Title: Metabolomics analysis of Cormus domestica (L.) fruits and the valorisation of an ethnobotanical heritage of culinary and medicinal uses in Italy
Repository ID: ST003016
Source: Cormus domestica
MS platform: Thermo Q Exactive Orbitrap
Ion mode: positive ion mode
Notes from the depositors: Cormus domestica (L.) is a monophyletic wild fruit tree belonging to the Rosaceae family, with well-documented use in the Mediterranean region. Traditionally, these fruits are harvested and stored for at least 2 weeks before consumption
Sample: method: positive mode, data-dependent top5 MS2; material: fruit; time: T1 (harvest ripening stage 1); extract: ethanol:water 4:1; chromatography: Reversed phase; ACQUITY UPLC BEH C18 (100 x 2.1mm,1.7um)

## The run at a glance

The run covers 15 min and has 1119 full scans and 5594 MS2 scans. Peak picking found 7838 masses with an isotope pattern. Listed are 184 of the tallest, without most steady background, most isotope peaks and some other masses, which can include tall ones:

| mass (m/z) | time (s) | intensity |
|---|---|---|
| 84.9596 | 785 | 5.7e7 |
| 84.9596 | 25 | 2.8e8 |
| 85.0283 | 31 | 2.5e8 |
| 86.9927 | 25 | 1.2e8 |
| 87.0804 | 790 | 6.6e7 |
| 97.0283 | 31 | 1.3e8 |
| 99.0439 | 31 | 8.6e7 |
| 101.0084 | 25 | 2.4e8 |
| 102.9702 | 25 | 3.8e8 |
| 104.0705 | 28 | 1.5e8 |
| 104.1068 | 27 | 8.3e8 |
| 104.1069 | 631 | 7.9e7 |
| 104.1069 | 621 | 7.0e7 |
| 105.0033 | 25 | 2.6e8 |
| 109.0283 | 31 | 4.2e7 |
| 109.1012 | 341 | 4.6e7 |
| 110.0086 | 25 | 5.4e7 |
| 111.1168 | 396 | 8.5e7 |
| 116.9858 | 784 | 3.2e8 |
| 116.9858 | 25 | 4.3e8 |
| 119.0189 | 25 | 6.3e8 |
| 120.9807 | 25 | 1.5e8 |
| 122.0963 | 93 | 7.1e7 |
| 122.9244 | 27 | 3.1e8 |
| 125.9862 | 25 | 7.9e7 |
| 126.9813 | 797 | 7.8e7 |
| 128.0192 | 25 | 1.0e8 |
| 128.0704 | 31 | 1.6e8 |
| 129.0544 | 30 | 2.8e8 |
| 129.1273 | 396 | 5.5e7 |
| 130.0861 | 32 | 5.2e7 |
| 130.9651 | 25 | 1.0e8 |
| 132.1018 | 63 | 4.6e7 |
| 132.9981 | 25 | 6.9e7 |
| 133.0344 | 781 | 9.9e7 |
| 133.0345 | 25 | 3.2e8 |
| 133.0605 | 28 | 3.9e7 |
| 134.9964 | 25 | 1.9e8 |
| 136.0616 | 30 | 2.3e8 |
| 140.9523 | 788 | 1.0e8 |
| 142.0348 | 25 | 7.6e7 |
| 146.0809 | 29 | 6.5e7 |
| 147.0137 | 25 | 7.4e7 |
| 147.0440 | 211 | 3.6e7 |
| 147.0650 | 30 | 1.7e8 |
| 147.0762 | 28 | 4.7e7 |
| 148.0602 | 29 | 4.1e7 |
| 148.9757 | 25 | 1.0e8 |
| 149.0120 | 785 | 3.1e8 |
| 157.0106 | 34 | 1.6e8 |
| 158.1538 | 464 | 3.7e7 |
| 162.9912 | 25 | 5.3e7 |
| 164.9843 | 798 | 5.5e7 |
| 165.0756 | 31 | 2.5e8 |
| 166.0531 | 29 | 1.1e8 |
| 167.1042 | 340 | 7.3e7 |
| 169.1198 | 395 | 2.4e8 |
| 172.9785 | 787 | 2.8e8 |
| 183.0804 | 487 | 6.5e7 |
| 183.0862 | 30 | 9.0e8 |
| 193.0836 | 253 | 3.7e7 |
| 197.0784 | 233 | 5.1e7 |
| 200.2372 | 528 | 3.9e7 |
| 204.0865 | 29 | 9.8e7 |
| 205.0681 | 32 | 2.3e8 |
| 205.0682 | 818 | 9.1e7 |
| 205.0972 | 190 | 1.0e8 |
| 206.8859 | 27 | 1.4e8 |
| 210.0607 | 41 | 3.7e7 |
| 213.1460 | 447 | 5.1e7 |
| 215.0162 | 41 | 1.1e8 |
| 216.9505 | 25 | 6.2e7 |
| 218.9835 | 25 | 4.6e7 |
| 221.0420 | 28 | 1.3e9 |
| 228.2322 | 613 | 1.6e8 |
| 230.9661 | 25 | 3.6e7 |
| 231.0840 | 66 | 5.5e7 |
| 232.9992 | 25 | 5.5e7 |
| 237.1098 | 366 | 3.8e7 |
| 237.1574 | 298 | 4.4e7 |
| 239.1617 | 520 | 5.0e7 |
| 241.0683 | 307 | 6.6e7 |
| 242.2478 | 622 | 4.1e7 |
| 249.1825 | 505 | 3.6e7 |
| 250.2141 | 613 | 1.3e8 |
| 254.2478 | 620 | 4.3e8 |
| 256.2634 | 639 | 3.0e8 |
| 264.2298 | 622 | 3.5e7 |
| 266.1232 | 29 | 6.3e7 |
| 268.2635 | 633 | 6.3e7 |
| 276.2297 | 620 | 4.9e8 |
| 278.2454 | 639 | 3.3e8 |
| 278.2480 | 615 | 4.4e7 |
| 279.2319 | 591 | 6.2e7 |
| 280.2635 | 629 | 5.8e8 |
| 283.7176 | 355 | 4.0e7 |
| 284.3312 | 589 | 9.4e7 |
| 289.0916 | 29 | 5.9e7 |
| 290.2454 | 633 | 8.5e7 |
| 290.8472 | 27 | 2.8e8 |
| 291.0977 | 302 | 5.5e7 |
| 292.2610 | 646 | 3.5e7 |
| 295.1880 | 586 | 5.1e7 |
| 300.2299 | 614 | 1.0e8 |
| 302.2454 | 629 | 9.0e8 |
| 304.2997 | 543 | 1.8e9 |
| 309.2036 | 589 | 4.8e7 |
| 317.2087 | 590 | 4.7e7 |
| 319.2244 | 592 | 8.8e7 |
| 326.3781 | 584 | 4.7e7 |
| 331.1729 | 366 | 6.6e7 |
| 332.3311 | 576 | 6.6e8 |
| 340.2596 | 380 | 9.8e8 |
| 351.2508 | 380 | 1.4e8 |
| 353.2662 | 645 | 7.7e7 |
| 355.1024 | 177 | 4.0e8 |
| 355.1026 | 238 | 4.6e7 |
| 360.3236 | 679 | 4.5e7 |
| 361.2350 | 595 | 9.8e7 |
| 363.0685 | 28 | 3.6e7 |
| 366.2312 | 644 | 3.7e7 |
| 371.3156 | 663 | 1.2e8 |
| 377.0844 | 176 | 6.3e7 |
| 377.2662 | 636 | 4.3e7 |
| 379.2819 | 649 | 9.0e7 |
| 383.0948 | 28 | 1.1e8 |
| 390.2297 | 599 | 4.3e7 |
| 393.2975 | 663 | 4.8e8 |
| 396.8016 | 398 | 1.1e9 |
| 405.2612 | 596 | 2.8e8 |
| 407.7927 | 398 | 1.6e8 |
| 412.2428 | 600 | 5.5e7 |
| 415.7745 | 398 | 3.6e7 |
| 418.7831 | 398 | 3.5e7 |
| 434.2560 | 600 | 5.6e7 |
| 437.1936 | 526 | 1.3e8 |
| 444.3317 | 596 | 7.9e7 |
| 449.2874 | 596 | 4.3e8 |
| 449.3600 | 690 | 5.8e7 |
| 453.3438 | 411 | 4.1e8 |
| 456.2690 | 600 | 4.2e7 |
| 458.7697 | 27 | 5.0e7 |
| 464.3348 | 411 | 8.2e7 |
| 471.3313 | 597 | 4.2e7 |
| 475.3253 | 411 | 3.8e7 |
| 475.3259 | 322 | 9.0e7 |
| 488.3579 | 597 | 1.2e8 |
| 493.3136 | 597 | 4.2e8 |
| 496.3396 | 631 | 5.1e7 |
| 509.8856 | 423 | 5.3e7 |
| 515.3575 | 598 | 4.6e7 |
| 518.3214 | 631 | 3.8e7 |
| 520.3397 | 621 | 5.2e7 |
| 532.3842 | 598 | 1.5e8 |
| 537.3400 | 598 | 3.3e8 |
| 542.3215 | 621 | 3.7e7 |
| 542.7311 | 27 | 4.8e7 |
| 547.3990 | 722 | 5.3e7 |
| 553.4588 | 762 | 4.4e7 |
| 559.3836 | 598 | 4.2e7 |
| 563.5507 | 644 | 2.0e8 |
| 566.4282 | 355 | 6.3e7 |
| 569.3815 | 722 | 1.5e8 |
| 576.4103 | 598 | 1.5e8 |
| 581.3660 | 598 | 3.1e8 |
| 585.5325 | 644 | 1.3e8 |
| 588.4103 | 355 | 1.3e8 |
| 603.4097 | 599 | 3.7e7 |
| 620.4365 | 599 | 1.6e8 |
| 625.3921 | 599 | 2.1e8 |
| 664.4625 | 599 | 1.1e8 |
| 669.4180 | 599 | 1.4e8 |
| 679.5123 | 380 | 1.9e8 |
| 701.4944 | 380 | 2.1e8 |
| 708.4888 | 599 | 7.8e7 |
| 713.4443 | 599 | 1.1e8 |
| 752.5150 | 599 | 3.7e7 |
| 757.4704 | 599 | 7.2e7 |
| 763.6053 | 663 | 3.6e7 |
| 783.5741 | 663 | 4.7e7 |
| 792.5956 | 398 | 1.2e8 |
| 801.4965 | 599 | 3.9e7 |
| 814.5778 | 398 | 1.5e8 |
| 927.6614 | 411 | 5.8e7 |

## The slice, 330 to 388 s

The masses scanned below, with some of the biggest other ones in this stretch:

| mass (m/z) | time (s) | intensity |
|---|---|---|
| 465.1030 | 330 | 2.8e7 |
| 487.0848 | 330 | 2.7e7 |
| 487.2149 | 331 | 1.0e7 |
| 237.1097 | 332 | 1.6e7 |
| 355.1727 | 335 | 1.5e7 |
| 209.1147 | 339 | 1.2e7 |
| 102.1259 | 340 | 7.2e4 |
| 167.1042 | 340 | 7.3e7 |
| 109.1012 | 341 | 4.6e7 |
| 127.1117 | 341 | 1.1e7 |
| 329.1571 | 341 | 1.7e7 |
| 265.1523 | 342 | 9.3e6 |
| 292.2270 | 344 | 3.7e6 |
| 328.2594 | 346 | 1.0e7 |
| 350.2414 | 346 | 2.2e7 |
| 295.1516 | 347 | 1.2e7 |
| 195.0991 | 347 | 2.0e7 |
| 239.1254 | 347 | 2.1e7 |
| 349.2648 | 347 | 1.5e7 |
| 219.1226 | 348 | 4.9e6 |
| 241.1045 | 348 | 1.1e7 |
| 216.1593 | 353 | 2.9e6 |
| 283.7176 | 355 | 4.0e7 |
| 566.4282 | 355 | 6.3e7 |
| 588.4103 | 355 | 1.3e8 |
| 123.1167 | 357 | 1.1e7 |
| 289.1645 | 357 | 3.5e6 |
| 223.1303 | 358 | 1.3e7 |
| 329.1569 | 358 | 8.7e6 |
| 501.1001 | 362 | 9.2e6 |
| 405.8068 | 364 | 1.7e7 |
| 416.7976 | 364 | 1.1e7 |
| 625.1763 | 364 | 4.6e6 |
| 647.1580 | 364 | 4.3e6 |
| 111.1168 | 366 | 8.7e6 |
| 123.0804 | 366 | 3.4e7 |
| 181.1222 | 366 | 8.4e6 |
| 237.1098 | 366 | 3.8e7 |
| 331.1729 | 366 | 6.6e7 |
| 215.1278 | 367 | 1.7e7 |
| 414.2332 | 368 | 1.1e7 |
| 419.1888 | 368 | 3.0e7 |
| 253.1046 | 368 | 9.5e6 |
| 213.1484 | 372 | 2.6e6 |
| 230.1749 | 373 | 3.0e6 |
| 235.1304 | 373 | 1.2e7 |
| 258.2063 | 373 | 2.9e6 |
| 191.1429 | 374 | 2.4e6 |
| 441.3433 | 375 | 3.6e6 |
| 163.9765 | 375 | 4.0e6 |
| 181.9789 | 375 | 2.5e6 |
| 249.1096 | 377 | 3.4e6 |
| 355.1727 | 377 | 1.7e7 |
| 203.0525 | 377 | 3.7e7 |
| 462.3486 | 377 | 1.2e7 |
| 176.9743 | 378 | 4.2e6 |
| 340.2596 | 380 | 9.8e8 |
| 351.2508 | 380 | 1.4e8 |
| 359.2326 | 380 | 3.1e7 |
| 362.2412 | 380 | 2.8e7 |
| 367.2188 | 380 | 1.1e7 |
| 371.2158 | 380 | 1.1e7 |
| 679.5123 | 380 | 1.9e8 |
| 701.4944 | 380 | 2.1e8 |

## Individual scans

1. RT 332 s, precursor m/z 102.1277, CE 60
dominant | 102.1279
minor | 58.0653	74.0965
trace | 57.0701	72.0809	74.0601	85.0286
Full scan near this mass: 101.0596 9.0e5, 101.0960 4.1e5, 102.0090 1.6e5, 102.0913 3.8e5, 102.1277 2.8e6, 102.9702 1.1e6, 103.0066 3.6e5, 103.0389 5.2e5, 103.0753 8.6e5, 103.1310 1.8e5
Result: Tentatively Triethylamine, CCN(CC)CC (C6H15N, [M+H]+). Estimated probability 0.62. Class: Organonitrogen compounds.
Peaks:
m/z 57.0701 C4H9+ (C2H7N lost)
m/z 58.0653 C3H8N+ (C3H8 lost)
m/z 72.0809 C4H10N+ (C2H6 lost)
m/z 74.0965 C4H12N+ (C2H4 lost)
m/z 102.1279 precursor
Candidates for C6H15N [M+H]+, with the chance of each:
Triethylamine, CCN(CC)CC (0.62)
not listed (0.38)

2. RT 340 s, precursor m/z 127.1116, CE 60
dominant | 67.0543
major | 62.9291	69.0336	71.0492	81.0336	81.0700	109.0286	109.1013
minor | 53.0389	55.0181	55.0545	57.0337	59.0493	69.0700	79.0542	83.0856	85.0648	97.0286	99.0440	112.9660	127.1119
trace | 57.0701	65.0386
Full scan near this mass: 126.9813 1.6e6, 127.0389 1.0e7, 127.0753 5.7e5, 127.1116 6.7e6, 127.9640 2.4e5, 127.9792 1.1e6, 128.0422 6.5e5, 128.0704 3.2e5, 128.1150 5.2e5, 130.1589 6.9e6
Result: Ion formula C8H15O+; adduct and structure open. Estimated probability 1.00.
Peaks:
m/z 53.0389 C4H5+ (C4H10O lost)
m/z 55.0181 C3H3O+ (C5H12 lost)
m/z 55.0545 C4H7+ (C4H8O lost)
m/z 57.0337 C3H5O+ (C5H10 lost)
m/z 57.0701 C4H9+ (C4H6O lost)
m/z 59.0493 C3H7O+ (C5H8 lost)
m/z 67.0543 C5H7+ (C3H8O lost)
m/z 69.0336 C4H5O+ (C4H10 lost)
m/z 69.0700 C5H9+ (C3H6O lost)
m/z 71.0492 C4H7O+ (C4H8 lost)
m/z 79.0542 C6H7+
m/z 81.0700 C6H9+ (C2H6O lost)
m/z 83.0856 C6H11+ (C2H4O lost)
m/z 85.0648 C5H9O+ (C3H6 lost)
m/z 109.1013 C8H13+ (H2O lost)
m/z 127.1119 precursor

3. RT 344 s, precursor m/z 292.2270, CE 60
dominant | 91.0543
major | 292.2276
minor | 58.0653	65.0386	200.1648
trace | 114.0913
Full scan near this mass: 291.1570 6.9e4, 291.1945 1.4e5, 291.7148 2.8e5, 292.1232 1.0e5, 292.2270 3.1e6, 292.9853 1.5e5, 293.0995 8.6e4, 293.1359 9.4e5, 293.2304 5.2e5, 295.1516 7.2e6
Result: Likely formula C18H30NO2 ([M]+, ion C18H30NO2+). Estimated probability 0.92. Class: Benzene and substituted derivatives.
Peaks:
m/z 58.0653 C3H8N+
m/z 65.0386 C5H5+
m/z 91.0543 C7H7+
m/z 200.1648 C11H22NO2+ (C7H8 lost)
m/z 292.2276 precursor
Candidates for C18H30NO2 [M]+, with the chance of each:
C[N+](C)(CCCCCCCCC(=O)O)Cc1ccccc1 (in silico) (0.13)
not listed (0.87)

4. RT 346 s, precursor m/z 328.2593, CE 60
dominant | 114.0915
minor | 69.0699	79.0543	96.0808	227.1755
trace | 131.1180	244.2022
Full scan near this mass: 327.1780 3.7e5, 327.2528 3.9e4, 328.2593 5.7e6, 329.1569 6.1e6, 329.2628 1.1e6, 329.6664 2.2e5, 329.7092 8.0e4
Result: Likely formula C17H33N3O3 ([M+H]+, ion C17H34N3O3+). Estimated probability 0.92. Class: Fatty Acyls.
Peaks:
m/z 69.0699 C5H9+
m/z 79.0543 C6H7+
m/z 96.0808 C6H10N+
m/z 114.0915 C6H12NO+
m/z 131.1180 C6H15N2O+ (C11H19NO2 lost)
m/z 227.1755 C12H23N2O2+ (C5H11NO lost)
m/z 244.2022 C12H26N3O2+ (C5H8O lost)
Candidates for C17H33N3O3 [M+H]+, with the chance of each:
CCCCC(=O)NCCCCCC(=O)NCCCCCC(N)=O (in silico) (0.15)
not listed (0.85)

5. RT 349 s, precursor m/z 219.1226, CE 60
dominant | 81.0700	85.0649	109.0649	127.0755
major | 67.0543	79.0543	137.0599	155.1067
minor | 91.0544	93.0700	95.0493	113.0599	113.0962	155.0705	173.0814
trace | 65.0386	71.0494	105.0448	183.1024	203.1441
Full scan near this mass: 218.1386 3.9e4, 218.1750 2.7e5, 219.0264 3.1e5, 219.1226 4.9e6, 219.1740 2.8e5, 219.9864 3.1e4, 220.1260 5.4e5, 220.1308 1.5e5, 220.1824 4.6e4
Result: Likely formula C10H18O5 ([M+H]+, ion C10H19O5+). Estimated probability 1.00.
Peaks:
m/z 67.0543 C5H7+ (C5H12O5 lost)
m/z 71.0494 C4H7O+ (C6H12O4 lost)
m/z 79.0543 C6H7+
m/z 81.0700 C6H9+ (C4H10O5 lost)
m/z 85.0649 C5H9O+ (C5H10O4 lost)
m/z 91.0544 C7H7+
m/z 93.0700 C7H9+
m/z 95.0493 C6H7O+
m/z 109.0649 C7H9O+
m/z 113.0599 C6H9O2+ (C4H10O3 lost)
m/z 113.0962 C7H13O+ (C3H6O4 lost)
m/z 127.0755 C7H11O2+ (C3H8O3 lost)
m/z 137.0599 C8H9O2+
m/z 155.0705 C8H11O3+
m/z 155.1067 C9H15O2+ (CH2O2 + H2O lost)
m/z 173.0814 C8H13O4+ (C2H6O lost)

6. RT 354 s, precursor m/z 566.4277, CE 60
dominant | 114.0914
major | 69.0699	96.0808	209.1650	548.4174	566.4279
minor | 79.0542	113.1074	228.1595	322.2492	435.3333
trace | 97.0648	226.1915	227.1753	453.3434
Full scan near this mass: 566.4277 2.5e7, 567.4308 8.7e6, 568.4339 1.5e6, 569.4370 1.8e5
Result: Ion formula probably C30H56N5O5+. Estimated probability 0.59. Class: Lactams.
Peaks:
m/z 69.0699 C5H9+
m/z 79.0542 C6H7+
m/z 96.0808 C6H10N+
m/z 113.1074 C6H13N2+
m/z 114.0914 C6H12NO+
m/z 209.1650 C12H21N2O+
m/z 228.1595 C12H22NO3+
m/z 322.2492 C18H32N3O2+
m/z 435.3333 C24H43N4O3+ (C6H13NO2 lost)
m/z 453.3434 C24H45N4O4+ (C6H11NO lost)
m/z 548.4174 C30H54N5O4+ (H2O lost)
m/z 566.4279 precursor

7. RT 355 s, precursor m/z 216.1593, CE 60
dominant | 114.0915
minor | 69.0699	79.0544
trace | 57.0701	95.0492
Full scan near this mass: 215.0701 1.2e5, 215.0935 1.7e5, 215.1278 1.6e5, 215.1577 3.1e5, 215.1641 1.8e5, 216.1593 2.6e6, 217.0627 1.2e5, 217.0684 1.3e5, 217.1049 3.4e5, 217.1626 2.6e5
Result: C11H21NO3, [M+H]+, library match (level 2). SMILES CCCCC(=O)NCCCCCC(=O)O.
Peaks:
m/z 57.0701 C4H9+ from *CCCC
m/z 69.0699 C5H9+ (C6H13NO3 lost)
m/z 79.0544 C6H7+
m/z 114.0915 C6H12NO+ from *CNC(=O)CCCC

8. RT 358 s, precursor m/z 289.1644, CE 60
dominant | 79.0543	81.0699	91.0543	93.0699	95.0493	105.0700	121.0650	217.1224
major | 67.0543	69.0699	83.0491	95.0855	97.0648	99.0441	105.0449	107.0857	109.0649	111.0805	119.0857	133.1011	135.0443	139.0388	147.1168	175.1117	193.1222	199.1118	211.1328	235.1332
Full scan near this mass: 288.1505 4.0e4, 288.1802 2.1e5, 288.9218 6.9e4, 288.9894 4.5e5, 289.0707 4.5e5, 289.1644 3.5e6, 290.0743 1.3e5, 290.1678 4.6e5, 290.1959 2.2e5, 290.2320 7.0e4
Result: Likely formula C14H24O6 ([M+H]+, ion C14H25O6+). Estimated probability 0.90.
Peaks:
m/z 67.0543 C5H7+
m/z 69.0699 C5H9+
m/z 79.0543 C6H7+
m/z 81.0699 C6H9+
m/z 83.0491 C5H7O+
m/z 91.0543 C7H7+
m/z 93.0699 C7H9+ (C7H16O6 lost)
m/z 95.0493 C6H7O+ (C8H18O5 lost)
m/z 95.0855 C7H11+ (C7H14O6 lost)
m/z 97.0648 C6H9O+ (C8H16O5 lost)
m/z 99.0441 C5H7O2+ (C9H18O4 lost)
m/z 105.0700 C8H9+
m/z 107.0857 C8H11+ (C6H14O6 lost)
m/z 109.0649 C7H9O+ (C7H16O5 lost)
m/z 111.0805 C7H11O+ (C7H14O5 lost)
m/z 119.0857 C9H11+
m/z 121.0650 C8H9O+
m/z 133.1011 C10H13+
m/z 135.0443 C8H7O2+
m/z 139.0388 C7H7O3+
m/z 147.1168 C11H15+
m/z 175.1117 C12H15O+
m/z 193.1222 C12H17O2+
m/z 199.1118 C14H15O+
m/z 211.1328 C12H19O3+ (C2H6O3 lost)
m/z 217.1224 C14H17O2+
m/z 235.1332 C14H19O3+ (3 H2O lost)
Candidates for C14H24O6 [M+H]+, with the chance of each:
3,10-dihydroxy-4,9-dimethyldodec-6-enedioic acid, CC(CC=CCC(C)C(O)CC(=O)O)C(O)CC(=O)O (0.28)
not listed (0.72)

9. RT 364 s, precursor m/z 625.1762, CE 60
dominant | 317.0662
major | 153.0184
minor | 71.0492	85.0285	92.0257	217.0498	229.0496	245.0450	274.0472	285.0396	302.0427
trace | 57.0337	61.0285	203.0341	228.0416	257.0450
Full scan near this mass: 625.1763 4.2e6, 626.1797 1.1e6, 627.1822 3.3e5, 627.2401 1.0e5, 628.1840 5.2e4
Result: Ion formula C28H33O16+; adduct and structure open. Estimated probability 1.00. Class: Flavonoids.
Peaks:
m/z 57.0337 C3H5O+
m/z 61.0285 C2H5O2+
m/z 71.0492 C4H7O+
m/z 85.0285 C4H5O2+
m/z 153.0184 C7H5O4+
m/z 217.0498 C12H9O4+
m/z 229.0496 C13H9O4+
m/z 245.0450 C13H9O5+
m/z 285.0396 C15H9O6+
m/z 302.0427 C15H10O7+•
m/z 317.0662 C16H13O7+

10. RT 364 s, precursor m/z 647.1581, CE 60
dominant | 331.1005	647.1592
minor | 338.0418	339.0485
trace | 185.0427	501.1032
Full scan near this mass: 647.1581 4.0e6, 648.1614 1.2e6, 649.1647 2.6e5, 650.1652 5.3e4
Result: Likely isorhamnetin-3-O-rutinoside, COc1cc(-c2oc3cc(O)cc(O)c3c(=O)c2OC2OC(COC3OC(C)C(O)C(O)C3O)C(O)C(O)C2O)ccc1O or a close isomer (C28H32O16, [M+Na]+). Estimated probability 0.87. Class: Flavonoids.
Peaks:
m/z 331.1005 C12H20NaO9+
m/z 339.0485 C16H12NaO7+
m/z 647.1592 precursor

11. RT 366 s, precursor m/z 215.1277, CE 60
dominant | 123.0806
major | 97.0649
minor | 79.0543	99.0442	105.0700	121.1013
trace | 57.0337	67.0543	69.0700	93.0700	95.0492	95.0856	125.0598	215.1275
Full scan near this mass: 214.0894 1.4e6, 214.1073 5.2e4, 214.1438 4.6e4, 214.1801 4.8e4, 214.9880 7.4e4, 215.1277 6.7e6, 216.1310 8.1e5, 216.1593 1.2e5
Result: Likely formula C11H18O4 ([M+H]+, ion C11H19O4+). Estimated probability 0.88.
Peaks:
m/z 67.0543 C5H7+ (C6H12O4 lost)
m/z 79.0543 C6H7+ (C5H12O4 lost)
m/z 95.0856 C7H11+ (C4H8O4 lost)
m/z 97.0649 C6H9O+ (C5H10O3 lost)
m/z 99.0442 C5H7O2+ (C6H12O2 lost)
m/z 105.0700 C8H9+
m/z 121.1013 C9H13+ (C2H6O4 lost)
m/z 123.0806 C8H11O+ (C3H8O3 lost)
m/z 125.0598 C7H9O2+ (C4H10O2 lost)
m/z 215.1275 precursor

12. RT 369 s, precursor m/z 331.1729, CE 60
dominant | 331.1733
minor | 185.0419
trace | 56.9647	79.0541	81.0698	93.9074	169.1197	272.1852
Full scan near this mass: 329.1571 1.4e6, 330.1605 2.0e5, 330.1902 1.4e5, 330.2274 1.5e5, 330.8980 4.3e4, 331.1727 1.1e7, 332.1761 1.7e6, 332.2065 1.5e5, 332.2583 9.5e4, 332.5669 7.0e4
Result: Likely formula C14H28O7 ([M+Na]+, ion C14H28NaO7+). Estimated probability 0.96.
Peaks:
m/z 79.0541 C6H7+
m/z 81.0698 C6H9+
m/z 169.1197 C8H18NaO2+ (C6H10O5 lost)
m/z 185.0419 C6H10NaO5+ (C8H18O2 lost)
m/z 331.1733 precursor

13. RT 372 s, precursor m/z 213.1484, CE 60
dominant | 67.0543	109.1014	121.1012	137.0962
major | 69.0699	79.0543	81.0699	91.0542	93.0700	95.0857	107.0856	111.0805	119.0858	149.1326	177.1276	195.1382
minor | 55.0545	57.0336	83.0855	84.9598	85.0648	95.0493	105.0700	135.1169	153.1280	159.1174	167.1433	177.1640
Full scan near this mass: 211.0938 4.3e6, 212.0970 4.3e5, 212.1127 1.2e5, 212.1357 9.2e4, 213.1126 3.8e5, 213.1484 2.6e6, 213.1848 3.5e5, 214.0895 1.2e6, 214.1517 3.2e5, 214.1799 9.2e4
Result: Ion formula C12H21O3+; adduct and structure open. Estimated probability 1.00.
Peaks:
m/z 55.0545 C4H7+ (C8H14O3 lost)
m/z 57.0336 C3H5O+ (C9H16O2 lost)
m/z 67.0543 C5H7+ (C7H14O3 lost)
m/z 69.0699 C5H9+ (C7H12O3 lost)
m/z 79.0543 C6H7+ (C6H14O3 lost)
m/z 81.0699 C6H9+ (C6H12O3 lost)
m/z 83.0855 C6H11+ (C6H10O3 lost)
m/z 85.0648 C5H9O+ (C7H12O2 lost)
m/z 91.0542 C7H7+
m/z 93.0700 C7H9+ (C5H12O3 lost)
m/z 95.0493 C6H7O+ (C6H14O2 lost)
m/z 95.0857 C7H11+ (C5H10O3 lost)
m/z 105.0700 C8H9+
m/z 107.0856 C8H11+ (C4H10O3 lost)
m/z 109.1014 C8H13+ (C4H8O3 lost)
m/z 111.0805 C7H11O+ (C5H10O2 lost)
m/z 119.0858 C9H11+
m/z 121.1012 C9H13+ (C3H8O3 lost)
m/z 135.1169 C10H15+ (C2H6O3 lost)
m/z 137.0962 C9H13O+ (C3H8O2 lost)
m/z 149.1326 C11H17+ (CH2O2 + H2O lost)
m/z 153.1280 C10H17O+ (C2H4O2 lost)
m/z 159.1174 C12H15+ (3 H2O lost)
m/z 167.1433 C11H19O+ (CH2O2 lost)
m/z 177.1276 C12H17O+ (2 H2O lost)
m/z 195.1382 C12H19O2+ (H2O lost)

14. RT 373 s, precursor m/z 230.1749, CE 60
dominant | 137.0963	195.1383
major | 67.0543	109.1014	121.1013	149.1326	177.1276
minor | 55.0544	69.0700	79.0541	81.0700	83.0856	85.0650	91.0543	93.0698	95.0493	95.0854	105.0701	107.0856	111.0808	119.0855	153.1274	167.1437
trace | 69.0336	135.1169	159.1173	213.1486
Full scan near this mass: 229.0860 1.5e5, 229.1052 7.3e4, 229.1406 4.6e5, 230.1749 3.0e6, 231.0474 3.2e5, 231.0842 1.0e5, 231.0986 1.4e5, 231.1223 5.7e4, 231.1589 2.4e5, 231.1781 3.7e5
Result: Ion formula C12H24NO3+; adduct and structure open. Estimated probability 1.00. Class: Lactones.
Peaks:
m/z 55.0544 C4H7+ (C8H17NO3 lost)
m/z 67.0543 C5H7+ (C7H17NO3 lost)
m/z 69.0700 C5H9+ (C7H15NO3 lost)
m/z 79.0541 C6H7+
m/z 81.0700 C6H9+ (C6H15NO3 lost)
m/z 83.0856 C6H11+ (C6H13NO3 lost)
m/z 85.0650 C5H9O+ (C7H15NO2 lost)
m/z 91.0543 C7H7+
m/z 93.0698 C7H9+
m/z 95.0493 C6H7O+
m/z 95.0854 C7H11+ (C5H13NO3 lost)
m/z 105.0701 C8H9+
m/z 107.0856 C8H11+
m/z 109.1014 C8H13+ (C4H11NO3 lost)
m/z 111.0808 C7H11O+ (C5H13NO2 lost)
m/z 119.0855 C9H11+
m/z 121.1013 C9H13+
m/z 135.1169 C10H15+
m/z 137.0963 C9H13O+
m/z 149.1326 C11H17+
m/z 153.1274 C10H17O+ (C2H7NO2 lost)
m/z 167.1437 C11H19O+ (CH5NO2 lost)
m/z 177.1276 C12H17O+ (2 H2O + NH3 lost)
m/z 195.1383 C12H19O2+ (H2O + NH3 lost)

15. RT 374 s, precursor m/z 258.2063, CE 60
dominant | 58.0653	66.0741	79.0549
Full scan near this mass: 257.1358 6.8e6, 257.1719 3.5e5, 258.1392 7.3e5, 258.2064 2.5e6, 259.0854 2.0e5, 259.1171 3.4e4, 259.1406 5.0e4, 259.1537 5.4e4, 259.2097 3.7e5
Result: Ion formula C14H28NO3+; adduct and structure open. Estimated probability 0.92.
Peaks:
m/z 58.0653 C3H8N+
m/z 79.0549 C6H7+

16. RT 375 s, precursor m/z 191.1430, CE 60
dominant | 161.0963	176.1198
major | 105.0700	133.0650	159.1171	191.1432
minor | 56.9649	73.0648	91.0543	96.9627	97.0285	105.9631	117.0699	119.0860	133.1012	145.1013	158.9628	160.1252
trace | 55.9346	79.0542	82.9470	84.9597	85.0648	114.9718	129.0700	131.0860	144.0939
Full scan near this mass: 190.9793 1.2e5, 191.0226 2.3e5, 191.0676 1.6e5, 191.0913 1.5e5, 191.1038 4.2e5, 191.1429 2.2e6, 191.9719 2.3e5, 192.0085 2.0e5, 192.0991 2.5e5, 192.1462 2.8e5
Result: Ion formula probably C13H19O+. Estimated probability 0.77.
Peaks:
m/z 73.0648 C4H9O+ (C9H10 lost)
m/z 85.0648 C5H9O+ (C8H10 lost)
m/z 91.0543 C7H7+ (C6H12O lost)
m/z 105.0700 C8H9+ (C5H10O lost)
m/z 117.0699 C9H9+ (C4H10O lost)
m/z 119.0860 C9H11+ (C4H8O lost)
m/z 129.0700 C10H9+
m/z 131.0860 C10H11+ (C3H8O lost)
m/z 133.0650 C9H9O+ (C4H10 lost)
m/z 133.1012 C10H13+ (C3H6O lost)
m/z 145.1013 C11H13+ (C2H6O lost)
m/z 159.1171 C12H15+ (CH4O lost)
m/z 161.0963 C11H13O+ (C2H6 lost)
m/z 176.1198 C12H16O+•
m/z 191.1432 precursor

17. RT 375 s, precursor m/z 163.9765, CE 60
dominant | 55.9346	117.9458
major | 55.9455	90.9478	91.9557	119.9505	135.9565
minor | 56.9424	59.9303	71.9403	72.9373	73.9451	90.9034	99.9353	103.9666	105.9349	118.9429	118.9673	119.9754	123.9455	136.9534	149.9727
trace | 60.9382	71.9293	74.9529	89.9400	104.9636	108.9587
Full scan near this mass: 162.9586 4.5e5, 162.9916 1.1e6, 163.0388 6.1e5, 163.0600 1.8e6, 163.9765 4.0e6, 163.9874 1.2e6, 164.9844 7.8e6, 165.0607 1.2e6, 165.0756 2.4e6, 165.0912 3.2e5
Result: Likely inorganic or metal-containing ion. Estimated probability 0.80.

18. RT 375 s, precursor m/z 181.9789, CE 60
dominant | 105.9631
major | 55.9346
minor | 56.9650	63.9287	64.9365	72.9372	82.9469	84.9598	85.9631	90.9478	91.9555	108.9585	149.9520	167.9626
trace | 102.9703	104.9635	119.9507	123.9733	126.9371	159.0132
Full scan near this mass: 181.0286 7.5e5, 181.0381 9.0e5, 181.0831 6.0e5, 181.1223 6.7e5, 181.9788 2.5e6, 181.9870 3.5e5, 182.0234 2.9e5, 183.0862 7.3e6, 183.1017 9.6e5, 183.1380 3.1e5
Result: Likely inorganic or metal-containing ion. Estimated probability 0.80.

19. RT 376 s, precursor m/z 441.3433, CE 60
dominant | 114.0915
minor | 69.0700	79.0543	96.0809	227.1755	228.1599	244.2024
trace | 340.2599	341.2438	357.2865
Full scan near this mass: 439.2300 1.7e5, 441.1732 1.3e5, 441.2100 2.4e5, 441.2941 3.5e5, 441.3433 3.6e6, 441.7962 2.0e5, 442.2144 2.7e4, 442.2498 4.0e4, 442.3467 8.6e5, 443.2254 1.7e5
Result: Ion formula probably C23H45N4O4+. Estimated probability 0.68.
Peaks:
m/z 69.0700 C5H9+
m/z 79.0543 C6H7+
m/z 96.0809 C6H10N+
m/z 114.0915 C6H12NO+
m/z 227.1755 C12H23N2O2+
m/z 228.1599 C12H22NO3+
m/z 244.2024 C12H26N3O2+ (C11H19NO2 lost)
m/z 340.2599 C18H34N3O3+ (C5H11NO lost)
m/z 341.2438 C18H33N2O4+ (C5H12N2 lost)

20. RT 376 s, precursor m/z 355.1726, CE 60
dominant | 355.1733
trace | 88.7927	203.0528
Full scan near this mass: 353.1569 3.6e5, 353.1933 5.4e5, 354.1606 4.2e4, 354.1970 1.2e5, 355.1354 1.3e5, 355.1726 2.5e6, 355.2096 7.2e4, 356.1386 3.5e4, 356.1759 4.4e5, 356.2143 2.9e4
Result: Likely formula C16H28O7 ([M+Na]+, ion C16H28NaO7+). This scan alone may not settle the call. Estimated probability 0.92.
Peaks:
m/z 203.0528 C6H12NaO6+ (C10H16O lost)
m/z 355.1733 precursor

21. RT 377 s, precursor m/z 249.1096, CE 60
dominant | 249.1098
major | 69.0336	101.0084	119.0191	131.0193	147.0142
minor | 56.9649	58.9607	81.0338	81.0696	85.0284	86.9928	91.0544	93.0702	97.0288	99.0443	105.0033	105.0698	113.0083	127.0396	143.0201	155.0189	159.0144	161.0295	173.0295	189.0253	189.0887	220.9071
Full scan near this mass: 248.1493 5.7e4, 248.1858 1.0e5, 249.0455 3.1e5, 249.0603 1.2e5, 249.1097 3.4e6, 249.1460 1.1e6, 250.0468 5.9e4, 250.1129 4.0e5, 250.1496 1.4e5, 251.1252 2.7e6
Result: Ion formula probably C12H18NaO4+. This ion alone may not settle the call.

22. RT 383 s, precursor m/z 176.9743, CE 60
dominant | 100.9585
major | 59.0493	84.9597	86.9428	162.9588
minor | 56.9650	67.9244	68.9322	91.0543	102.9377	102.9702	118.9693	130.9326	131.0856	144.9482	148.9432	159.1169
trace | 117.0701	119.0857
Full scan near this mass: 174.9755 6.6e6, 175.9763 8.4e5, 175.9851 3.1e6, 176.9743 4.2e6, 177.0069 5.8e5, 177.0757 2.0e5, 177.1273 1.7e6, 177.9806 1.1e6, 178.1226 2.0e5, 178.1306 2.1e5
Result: Likely inorganic or metal-containing ion. Estimated probability 0.80.

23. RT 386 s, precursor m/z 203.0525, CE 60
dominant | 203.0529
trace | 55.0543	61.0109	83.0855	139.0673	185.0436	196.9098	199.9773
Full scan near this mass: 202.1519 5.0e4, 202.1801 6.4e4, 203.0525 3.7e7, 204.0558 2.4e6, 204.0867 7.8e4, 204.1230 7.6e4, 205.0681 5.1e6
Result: Ion formula C6H12NaO6+; adduct and structure open. This scan alone may not settle the call.

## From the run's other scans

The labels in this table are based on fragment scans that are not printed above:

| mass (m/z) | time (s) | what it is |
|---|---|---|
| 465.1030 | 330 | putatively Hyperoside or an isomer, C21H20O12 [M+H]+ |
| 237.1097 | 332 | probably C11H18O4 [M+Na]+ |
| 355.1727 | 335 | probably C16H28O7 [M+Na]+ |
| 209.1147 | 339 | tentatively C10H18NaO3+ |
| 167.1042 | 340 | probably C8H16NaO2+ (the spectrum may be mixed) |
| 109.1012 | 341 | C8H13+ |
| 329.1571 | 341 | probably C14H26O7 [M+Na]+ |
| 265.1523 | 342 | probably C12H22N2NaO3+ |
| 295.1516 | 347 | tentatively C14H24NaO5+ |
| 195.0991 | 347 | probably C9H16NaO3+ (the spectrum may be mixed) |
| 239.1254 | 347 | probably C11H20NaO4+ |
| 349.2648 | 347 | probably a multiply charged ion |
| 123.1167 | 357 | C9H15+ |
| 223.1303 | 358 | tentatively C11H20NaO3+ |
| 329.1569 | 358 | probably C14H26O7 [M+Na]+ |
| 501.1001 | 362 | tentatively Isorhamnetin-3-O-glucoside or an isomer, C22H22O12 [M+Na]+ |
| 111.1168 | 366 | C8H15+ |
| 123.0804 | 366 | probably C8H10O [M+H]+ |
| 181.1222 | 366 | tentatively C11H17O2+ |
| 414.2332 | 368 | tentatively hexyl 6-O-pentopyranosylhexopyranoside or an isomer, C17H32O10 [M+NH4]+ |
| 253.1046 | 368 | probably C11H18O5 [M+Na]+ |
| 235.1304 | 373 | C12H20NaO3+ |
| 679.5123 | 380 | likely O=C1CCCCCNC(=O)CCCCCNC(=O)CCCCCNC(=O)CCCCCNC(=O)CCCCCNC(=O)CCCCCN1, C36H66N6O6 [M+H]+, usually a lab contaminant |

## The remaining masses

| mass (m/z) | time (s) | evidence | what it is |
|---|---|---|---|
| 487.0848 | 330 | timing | probably [M+Na]+ of the molecule that gives 465.1030 (putatively Hyperoside or an isomer) |
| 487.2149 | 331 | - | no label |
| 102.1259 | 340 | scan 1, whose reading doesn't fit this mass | no label |
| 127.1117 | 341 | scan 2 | C8H15O+ |
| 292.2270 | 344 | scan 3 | probably C18H30NO2 [M]+ |
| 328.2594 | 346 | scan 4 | probably C17H33N3O3 [M+H]+ |
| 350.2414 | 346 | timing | probably [M+Na]+ of the molecule that gives 328.2594 (C17H33N3O3) |
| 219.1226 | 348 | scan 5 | probably C10H18O5 [M+H]+ |
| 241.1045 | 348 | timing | probably [M+Na]+ of the molecule that gives 219.1226 (C10H18O5) |
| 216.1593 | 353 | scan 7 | putatively CCCCC(=O)NCCCCCC(=O)O, C11H21NO3 [M+H]+ |
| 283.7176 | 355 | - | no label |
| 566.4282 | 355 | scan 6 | tentatively C30H56N5O5+ |
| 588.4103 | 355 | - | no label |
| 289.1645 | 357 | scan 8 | probably C14H24O6 [M+H]+ |
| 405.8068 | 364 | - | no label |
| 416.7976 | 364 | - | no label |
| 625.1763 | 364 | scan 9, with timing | probably [M+H]+ of the molecule that gives 647.1580 (likely isorhamnetin-3-O-rutinoside or an isomer) |
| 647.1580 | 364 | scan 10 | likely isorhamnetin-3-O-rutinoside or an isomer, C28H32O16 [M+Na]+ |
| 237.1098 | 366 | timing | probably [M+Na]+ of the molecule that gives 215.1278 (C11H18O4) |
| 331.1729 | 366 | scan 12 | probably C14H28O7 [M+Na]+ |
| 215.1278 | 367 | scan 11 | probably C11H18O4 [M+H]+ |
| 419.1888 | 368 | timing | probably [M+Na]+ of the molecule that gives 414.2332 (tentatively hexyl 6-O-pentopyranosylhexopyranoside or an isomer) |
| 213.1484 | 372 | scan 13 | C12H21O3+ |
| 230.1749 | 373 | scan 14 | C12H24NO3+ |
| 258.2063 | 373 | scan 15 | C14H28NO3+ |
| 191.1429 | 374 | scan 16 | tentatively C13H19O+ |
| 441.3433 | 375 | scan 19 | tentatively C23H45N4O4+ |
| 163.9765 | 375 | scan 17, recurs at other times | probably an inorganic or metal-containing ion (perhaps background, or a peak's tail) |
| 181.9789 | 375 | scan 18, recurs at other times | probably an inorganic or metal-containing ion (perhaps background, or a peak's tail) |
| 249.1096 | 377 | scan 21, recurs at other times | tentatively C12H18NaO4+ (perhaps background, or a peak's tail) |
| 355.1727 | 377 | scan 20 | probably C16H28O7 [M+Na]+ |
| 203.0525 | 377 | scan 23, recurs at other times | probably C6H12NaO6+ (perhaps background, or a peak's tail) |
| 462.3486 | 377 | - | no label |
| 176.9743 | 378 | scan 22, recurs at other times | probably an inorganic or metal-containing ion (perhaps background, or a peak's tail) |
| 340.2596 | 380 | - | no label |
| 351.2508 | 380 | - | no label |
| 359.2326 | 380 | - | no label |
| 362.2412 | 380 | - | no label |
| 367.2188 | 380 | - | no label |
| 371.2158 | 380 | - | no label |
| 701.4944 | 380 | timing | probably [M+Na]+ of the molecule that gives 679.5123 (C36H66N6O6), usually a lab contaminant |

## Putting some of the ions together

- At 330 s, 2 masses probably come from one molecule, putatively Hyperoside or an isomer (C21H20O12): 465.1030 [M+H]+ and 487.0848 [M+Na]+.
- At 346 s, 2 masses probably come from one molecule, C17H33N3O3: 328.2594 [M+H]+ and 350.2414 [M+Na]+.
- At 348 s, 2 masses probably come from one molecule, C10H18O5: 219.1226 [M+H]+ and 241.1045 [M+Na]+.
- At 364 s, 2 masses probably come from one molecule, likely isorhamnetin-3-O-rutinoside or an isomer (C28H32O16): 647.1580 [M+Na]+ and 625.1763 [M+H]+.
- At 367 s, 2 masses probably come from one molecule, C11H18O4: 215.1278 [M+H]+ and 237.1098 [M+Na]+.
- At 368 s, 2 masses probably come from one molecule, tentatively hexyl 6-O-pentopyranosylhexopyranoside or an isomer (C17H32O10): 414.2332 [M+NH4]+ and 419.1888 [M+Na]+.
- At 380 s, 2 masses probably come from one molecule, likely O=C1CCCCCNC(=O)CCCCCNC(=O)CCCCCNC(=O)CCCCCNC(=O)CCCCCNC(=O)CCCCCN1 (C36H66N6O6), usually a lab contaminant: 679.5123 [M+H]+ and 701.4944 [M+Na]+.